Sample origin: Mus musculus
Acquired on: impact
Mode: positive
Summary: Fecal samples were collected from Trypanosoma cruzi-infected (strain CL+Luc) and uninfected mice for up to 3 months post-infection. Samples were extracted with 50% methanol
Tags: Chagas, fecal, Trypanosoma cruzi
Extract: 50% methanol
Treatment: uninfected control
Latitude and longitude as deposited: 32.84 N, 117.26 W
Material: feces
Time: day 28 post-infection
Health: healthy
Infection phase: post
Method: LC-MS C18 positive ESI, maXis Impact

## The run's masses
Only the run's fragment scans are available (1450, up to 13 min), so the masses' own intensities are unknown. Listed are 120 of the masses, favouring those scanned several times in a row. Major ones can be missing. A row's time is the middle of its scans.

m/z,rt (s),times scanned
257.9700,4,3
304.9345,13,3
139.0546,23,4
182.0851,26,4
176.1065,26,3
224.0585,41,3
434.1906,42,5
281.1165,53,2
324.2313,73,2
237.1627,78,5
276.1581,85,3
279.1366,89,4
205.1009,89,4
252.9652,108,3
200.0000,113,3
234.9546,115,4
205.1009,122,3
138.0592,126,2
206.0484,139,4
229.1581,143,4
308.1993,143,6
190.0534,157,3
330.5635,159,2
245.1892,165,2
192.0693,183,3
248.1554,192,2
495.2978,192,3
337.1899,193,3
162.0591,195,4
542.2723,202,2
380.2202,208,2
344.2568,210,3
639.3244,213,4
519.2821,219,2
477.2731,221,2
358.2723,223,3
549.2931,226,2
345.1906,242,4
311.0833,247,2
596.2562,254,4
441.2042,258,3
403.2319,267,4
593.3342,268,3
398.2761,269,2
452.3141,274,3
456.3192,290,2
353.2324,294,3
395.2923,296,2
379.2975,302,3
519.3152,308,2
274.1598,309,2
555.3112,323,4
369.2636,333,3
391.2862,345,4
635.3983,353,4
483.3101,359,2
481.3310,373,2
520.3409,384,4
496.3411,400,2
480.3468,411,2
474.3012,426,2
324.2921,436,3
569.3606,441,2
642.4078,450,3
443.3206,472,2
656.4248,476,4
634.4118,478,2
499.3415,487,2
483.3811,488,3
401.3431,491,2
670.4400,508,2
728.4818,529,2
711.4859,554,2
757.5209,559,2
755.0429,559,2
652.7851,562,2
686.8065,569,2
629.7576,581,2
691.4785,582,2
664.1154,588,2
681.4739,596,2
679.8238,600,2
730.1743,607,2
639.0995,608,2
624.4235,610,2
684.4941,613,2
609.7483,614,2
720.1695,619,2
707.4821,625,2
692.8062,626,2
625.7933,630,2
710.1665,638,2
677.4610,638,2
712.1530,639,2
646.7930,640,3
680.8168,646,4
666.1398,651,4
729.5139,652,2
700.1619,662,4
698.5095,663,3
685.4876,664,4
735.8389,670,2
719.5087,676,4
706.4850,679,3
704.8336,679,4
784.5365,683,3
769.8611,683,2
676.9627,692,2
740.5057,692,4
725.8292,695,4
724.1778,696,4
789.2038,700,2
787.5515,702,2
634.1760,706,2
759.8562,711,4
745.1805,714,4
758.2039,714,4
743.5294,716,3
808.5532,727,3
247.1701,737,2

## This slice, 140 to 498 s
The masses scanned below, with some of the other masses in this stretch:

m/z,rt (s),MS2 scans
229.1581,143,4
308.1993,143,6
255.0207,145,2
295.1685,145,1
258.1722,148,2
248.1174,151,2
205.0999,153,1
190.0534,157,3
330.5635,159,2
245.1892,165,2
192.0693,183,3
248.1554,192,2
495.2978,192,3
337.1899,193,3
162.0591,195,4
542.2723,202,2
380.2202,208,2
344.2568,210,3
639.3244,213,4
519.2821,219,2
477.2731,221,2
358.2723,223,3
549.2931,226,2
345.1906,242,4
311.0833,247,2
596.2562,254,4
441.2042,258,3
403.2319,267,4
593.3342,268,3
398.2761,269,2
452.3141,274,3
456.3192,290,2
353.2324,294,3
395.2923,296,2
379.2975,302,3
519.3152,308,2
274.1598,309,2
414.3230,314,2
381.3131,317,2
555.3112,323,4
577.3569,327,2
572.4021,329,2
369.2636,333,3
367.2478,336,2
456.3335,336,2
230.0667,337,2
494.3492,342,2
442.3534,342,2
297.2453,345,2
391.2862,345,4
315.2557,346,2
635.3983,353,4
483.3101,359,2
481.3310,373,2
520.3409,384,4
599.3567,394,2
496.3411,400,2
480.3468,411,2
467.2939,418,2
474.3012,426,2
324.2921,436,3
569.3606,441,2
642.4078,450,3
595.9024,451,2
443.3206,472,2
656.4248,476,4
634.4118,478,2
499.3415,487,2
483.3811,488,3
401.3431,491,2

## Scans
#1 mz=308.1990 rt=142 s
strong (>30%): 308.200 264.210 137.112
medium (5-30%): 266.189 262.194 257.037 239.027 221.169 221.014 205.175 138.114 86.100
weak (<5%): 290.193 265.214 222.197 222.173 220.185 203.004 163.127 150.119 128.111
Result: Tentative composition C16H26N3O3+. A better scan would help confirm this.

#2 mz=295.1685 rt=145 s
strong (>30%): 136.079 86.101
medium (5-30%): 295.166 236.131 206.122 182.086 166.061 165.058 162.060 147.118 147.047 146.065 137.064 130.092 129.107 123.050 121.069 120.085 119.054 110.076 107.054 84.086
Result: The ion is C15H23N2O4+. A better scan would help confirm this. Some main peaks are unassigned, so the spectrum may be mixed.

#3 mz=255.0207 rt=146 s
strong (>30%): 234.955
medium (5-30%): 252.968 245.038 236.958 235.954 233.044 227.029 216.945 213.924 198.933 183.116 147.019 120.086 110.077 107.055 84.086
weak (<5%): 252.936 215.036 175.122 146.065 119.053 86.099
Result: Likely inorganic or metal-containing ion. Estimated probability 0.80.

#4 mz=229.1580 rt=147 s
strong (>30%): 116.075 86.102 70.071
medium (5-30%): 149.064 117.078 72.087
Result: Tentative composition C16H21O+. Possibly formed in the source. Some main peaks are unassigned, so the spectrum may be mixed.

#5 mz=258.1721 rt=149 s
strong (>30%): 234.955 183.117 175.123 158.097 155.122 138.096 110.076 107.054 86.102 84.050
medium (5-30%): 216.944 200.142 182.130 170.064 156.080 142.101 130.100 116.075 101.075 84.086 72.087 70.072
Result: Tentative composition C13H24NO4+. The call may need more than this one scan. Some main peaks are unassigned, so the spectrum may be mixed.

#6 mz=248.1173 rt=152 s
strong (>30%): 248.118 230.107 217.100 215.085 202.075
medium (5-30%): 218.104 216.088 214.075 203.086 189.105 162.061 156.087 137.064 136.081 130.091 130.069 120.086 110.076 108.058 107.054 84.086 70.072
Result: Neutral losses: H2O to 230.107, C2H6O to 202.075.

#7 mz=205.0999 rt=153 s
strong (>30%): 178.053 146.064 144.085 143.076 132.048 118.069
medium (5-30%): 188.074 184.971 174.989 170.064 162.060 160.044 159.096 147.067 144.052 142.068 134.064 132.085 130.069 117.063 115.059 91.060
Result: Likely formula C11H12N2O2 ([M+H]+, ion C11H13N2O2+). Some main peaks are unassigned, so the spectrum may be mixed.

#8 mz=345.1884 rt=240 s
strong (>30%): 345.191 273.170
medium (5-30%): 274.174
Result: Tentative composition C21H29O2S+. A better scan would help confirm this. Estimated probability 0.72.
Structure candidates for C21H28O2S [M+H]+, most likely first: CC(=O)C1CCC2C3CC4SCC5(CCC(=O)C=C45)C3CCC12C, p=25%; CC(=O)C1CCC2C3CC4=C5CC(=O)CCC5(CS4)C3CCC12C, p=5%; other, p=70%
Peak formulas, by exact mass: 345.191: C21H29O2S+ precursor; 273.170: C18H25S+

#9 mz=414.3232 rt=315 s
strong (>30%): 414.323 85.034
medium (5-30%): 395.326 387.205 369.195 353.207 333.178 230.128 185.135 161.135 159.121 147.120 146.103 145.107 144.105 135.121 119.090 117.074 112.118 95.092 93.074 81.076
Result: Unknown.

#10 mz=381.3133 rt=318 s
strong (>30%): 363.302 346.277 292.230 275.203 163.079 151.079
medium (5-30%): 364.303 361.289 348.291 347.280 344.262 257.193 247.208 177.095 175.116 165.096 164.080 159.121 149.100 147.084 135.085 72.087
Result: Tentative composition C22H41N2O3+. A better scan would help confirm this. Some main peaks are unassigned, so the spectrum may be mixed.

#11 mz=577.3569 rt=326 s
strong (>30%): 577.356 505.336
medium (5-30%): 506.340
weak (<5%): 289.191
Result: Likely formula C27H54O11 ([M+Na]+, ion C27H54NaO11+). Estimated probability 0.90. Class: Organooxygen compounds. This ion alone may not settle the call.
Peak formulas, by exact mass: 577.356: C27H54NaO11+ precursor; 505.336: C24H50NaO9+

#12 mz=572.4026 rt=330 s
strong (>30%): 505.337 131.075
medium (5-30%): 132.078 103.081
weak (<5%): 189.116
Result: Comes out with scan 11, and the two masses fit one molecule, C27H54O11, as [M+Na]+ there and [M+NH4]+ here. The ion is then C27H58NO11+.
Structure candidates for C27H54O11 [M+NH4]+, most likely first: CC(O)COC(C)COC(C)COC(C)COC(C)COC(C)COC(C)COC(C)COC(C)C(=O)O (in silico), p=19%; CC(O)COC(C)COC(C)COC(C)C(=O)OC(C)COC(C)COC(C)COC(C)COC(C)CO, p=6%; CC(O)COC(C)COC(C)COC(C)COC(C)COC(C)COC(C)COC(C)COCCC(=O)O, p=3%; other, p=72%
Peak formulas, by exact mass: 505.337: C26H49O9+

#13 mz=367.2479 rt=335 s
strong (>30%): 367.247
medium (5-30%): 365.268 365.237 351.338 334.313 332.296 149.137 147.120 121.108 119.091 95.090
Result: Tentative composition C19H36NaO5+. This ion alone may not settle the call.

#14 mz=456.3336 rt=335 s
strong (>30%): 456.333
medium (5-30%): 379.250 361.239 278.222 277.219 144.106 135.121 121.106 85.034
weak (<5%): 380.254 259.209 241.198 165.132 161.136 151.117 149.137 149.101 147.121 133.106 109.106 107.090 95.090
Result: Tentative composition C25H46NO6+.

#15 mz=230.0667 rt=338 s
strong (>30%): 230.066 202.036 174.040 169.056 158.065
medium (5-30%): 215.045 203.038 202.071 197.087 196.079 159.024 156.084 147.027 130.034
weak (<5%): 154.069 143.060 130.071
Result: Tentative formulas, best first: C10H16NOS2+, score 0.15. Neutral losses: CO to 202.071, C2H4 to 202.036.

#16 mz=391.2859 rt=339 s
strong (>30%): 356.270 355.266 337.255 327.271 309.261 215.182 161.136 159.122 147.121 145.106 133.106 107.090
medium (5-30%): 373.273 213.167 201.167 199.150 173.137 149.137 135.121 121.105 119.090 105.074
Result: The ion is C24H39O4+. A better scan would help confirm this. Some main peaks are unassigned, so the spectrum may be mixed.

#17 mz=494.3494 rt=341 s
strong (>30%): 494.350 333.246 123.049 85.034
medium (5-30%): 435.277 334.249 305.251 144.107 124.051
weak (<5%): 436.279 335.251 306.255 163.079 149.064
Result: Tentative composition C28H48NO6+. A better scan would help confirm this.

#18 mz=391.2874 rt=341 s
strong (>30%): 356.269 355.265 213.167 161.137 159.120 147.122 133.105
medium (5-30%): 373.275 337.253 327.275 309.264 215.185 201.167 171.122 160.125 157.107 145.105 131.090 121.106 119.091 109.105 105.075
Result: The ion is C24H39O4+. A better scan would help confirm this. Some main peaks are unassigned, so the spectrum may be mixed.

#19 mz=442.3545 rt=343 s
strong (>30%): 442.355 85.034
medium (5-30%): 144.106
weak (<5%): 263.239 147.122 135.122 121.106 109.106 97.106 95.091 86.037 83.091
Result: Tentative composition C25H48NO5+.

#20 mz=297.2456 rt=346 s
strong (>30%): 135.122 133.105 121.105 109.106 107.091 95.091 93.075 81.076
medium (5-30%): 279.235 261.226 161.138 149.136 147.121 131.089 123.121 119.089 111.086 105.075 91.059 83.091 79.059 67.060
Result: Tentative composition C18H33O3+. A better scan would help confirm this. Some main peaks are unassigned, so the spectrum may be mixed.

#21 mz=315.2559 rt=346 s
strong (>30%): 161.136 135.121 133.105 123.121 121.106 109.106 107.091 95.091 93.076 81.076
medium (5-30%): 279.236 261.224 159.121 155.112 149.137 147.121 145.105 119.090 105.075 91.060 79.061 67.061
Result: Likely formula C18H34O4 ([M+H]+, ion C18H35O4+). Some main peaks are unassigned, so the spectrum may be mixed.

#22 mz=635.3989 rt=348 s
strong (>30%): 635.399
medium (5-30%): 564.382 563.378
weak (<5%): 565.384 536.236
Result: Likely formula C30H60O12 ([M+Na]+, ion C30H60NaO12+). This ion alone may not settle the call. Estimated probability 0.77.

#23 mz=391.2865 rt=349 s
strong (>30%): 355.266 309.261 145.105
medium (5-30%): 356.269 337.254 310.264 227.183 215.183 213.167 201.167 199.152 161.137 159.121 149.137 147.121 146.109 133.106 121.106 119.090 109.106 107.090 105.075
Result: The ion is C24H39O4+. A better scan would help confirm this.

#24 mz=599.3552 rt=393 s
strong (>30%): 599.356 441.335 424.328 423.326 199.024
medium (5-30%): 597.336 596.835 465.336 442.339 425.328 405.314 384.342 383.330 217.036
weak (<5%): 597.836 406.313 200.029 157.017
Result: Likely formula C33H52O8 ([M+Na]+, ion C33H52NaO8+). Estimated probability 0.78. Class: Steroids and steroid derivatives. This ion alone may not settle the call.
Peak formulas, by exact mass: 599.356: C33H52NaO8+ precursor; 441.335: C27H46NaO3+; 423.326: C27H44NaO2+; 405.314: C27H42NaO+; 217.036: C8H9O7+

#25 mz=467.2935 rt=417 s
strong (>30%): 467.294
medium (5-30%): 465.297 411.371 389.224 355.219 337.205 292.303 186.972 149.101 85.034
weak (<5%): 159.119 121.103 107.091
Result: Not annotated.

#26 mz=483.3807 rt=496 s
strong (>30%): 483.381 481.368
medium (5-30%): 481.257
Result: Tentative composition C30H52NaO3+. A better scan would help confirm this.

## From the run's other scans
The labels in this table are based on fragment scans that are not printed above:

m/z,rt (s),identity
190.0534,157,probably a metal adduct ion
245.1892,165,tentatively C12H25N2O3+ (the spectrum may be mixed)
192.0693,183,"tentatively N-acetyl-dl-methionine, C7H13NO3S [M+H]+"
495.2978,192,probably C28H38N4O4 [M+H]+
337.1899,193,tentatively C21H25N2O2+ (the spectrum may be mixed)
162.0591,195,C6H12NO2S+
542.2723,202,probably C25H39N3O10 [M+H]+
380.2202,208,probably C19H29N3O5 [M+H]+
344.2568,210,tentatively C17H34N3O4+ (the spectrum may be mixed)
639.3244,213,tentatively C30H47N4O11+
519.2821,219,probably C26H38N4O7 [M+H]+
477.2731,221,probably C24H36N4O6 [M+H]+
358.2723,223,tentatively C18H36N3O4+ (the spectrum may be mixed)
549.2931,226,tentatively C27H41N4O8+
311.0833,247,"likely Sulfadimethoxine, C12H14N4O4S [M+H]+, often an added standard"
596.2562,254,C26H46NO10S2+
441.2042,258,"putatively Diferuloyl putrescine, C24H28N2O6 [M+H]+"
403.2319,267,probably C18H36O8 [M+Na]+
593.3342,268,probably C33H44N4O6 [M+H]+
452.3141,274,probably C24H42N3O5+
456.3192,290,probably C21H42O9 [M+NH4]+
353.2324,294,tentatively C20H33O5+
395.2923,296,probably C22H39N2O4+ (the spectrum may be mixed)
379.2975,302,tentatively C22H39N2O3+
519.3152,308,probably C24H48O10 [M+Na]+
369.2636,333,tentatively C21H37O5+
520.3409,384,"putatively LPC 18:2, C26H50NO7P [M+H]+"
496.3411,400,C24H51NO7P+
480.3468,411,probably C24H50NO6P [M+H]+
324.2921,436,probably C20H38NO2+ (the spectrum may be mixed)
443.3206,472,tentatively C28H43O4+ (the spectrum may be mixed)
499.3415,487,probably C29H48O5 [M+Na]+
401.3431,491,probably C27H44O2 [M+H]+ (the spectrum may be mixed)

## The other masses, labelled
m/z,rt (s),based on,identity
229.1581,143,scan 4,tentatively C16H21O+ (the spectrum may be mixed)
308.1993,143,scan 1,tentatively C16H26N3O3+
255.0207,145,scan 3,probably an inorganic or metal-containing ion
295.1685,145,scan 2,probably C15H23N2O4+ (the spectrum may be mixed)
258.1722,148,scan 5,tentatively C13H24NO4+ (the spectrum may be mixed)
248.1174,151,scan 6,not assigned
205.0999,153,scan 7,probably C11H12N2O2 [M+H]+ (the spectrum may be mixed)
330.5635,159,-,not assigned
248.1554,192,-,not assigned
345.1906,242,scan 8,tentatively C21H29O2S+
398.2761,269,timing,probably [M+NH4]+ of the molecule that gives 403.2319 (C18H36O8)
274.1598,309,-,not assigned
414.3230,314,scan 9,not assigned
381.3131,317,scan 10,tentatively C22H41N2O3+ (the spectrum may be mixed)
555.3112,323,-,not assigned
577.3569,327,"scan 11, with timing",probably [M+Na]+ of the molecule that gives 572.4021 (C27H54O11)
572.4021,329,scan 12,probably C27H54O11 [M+NH4]+
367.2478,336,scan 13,tentatively C19H36NaO5+
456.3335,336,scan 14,tentatively C25H46NO6+
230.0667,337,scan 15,not assigned
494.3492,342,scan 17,tentatively C28H48NO6+
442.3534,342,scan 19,tentatively C25H48NO5+
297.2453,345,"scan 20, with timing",probably [M+H-H2O]+ of the molecule that gives 315.2557 (C18H34O4)
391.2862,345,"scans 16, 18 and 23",probably C24H39O4+ (the spectrum may be mixed)
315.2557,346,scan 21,probably C18H34O4 [M+H]+ (the spectrum may be mixed)
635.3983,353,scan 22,probably C30H60O12 [M+Na]+
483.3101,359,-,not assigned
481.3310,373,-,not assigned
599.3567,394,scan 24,probably C33H52O8 [M+Na]+
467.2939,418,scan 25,not assigned
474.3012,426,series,"probably an ethoxylated polymer, in a series with steps of C2H4O"
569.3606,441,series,"probably an ethoxylated polymer, in a series with steps of C2H4O"
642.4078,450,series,"probably an ethoxylated polymer, in a series with steps of C2H4O"
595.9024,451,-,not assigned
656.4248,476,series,"probably an ethoxylated polymer, in a series with steps of C2H4O"
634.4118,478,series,"probably an ethoxylated polymer, in a series with steps of C2H4O"
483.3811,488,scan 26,tentatively C30H52NaO3+

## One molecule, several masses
- At 267 s, 2 masses probably come from one molecule, C18H36O8: 403.2319 [M+Na]+ and 398.2761 [M+NH4]+.
- At 329 s, 2 masses probably come from one molecule, C27H54O11: 572.4021 [M+NH4]+ and 577.3569 [M+Na]+.
- At 346 s, 2 masses probably come from one molecule, C18H34O4: 315.2557 [M+H]+ and 297.2453 [M+H-H2O]+.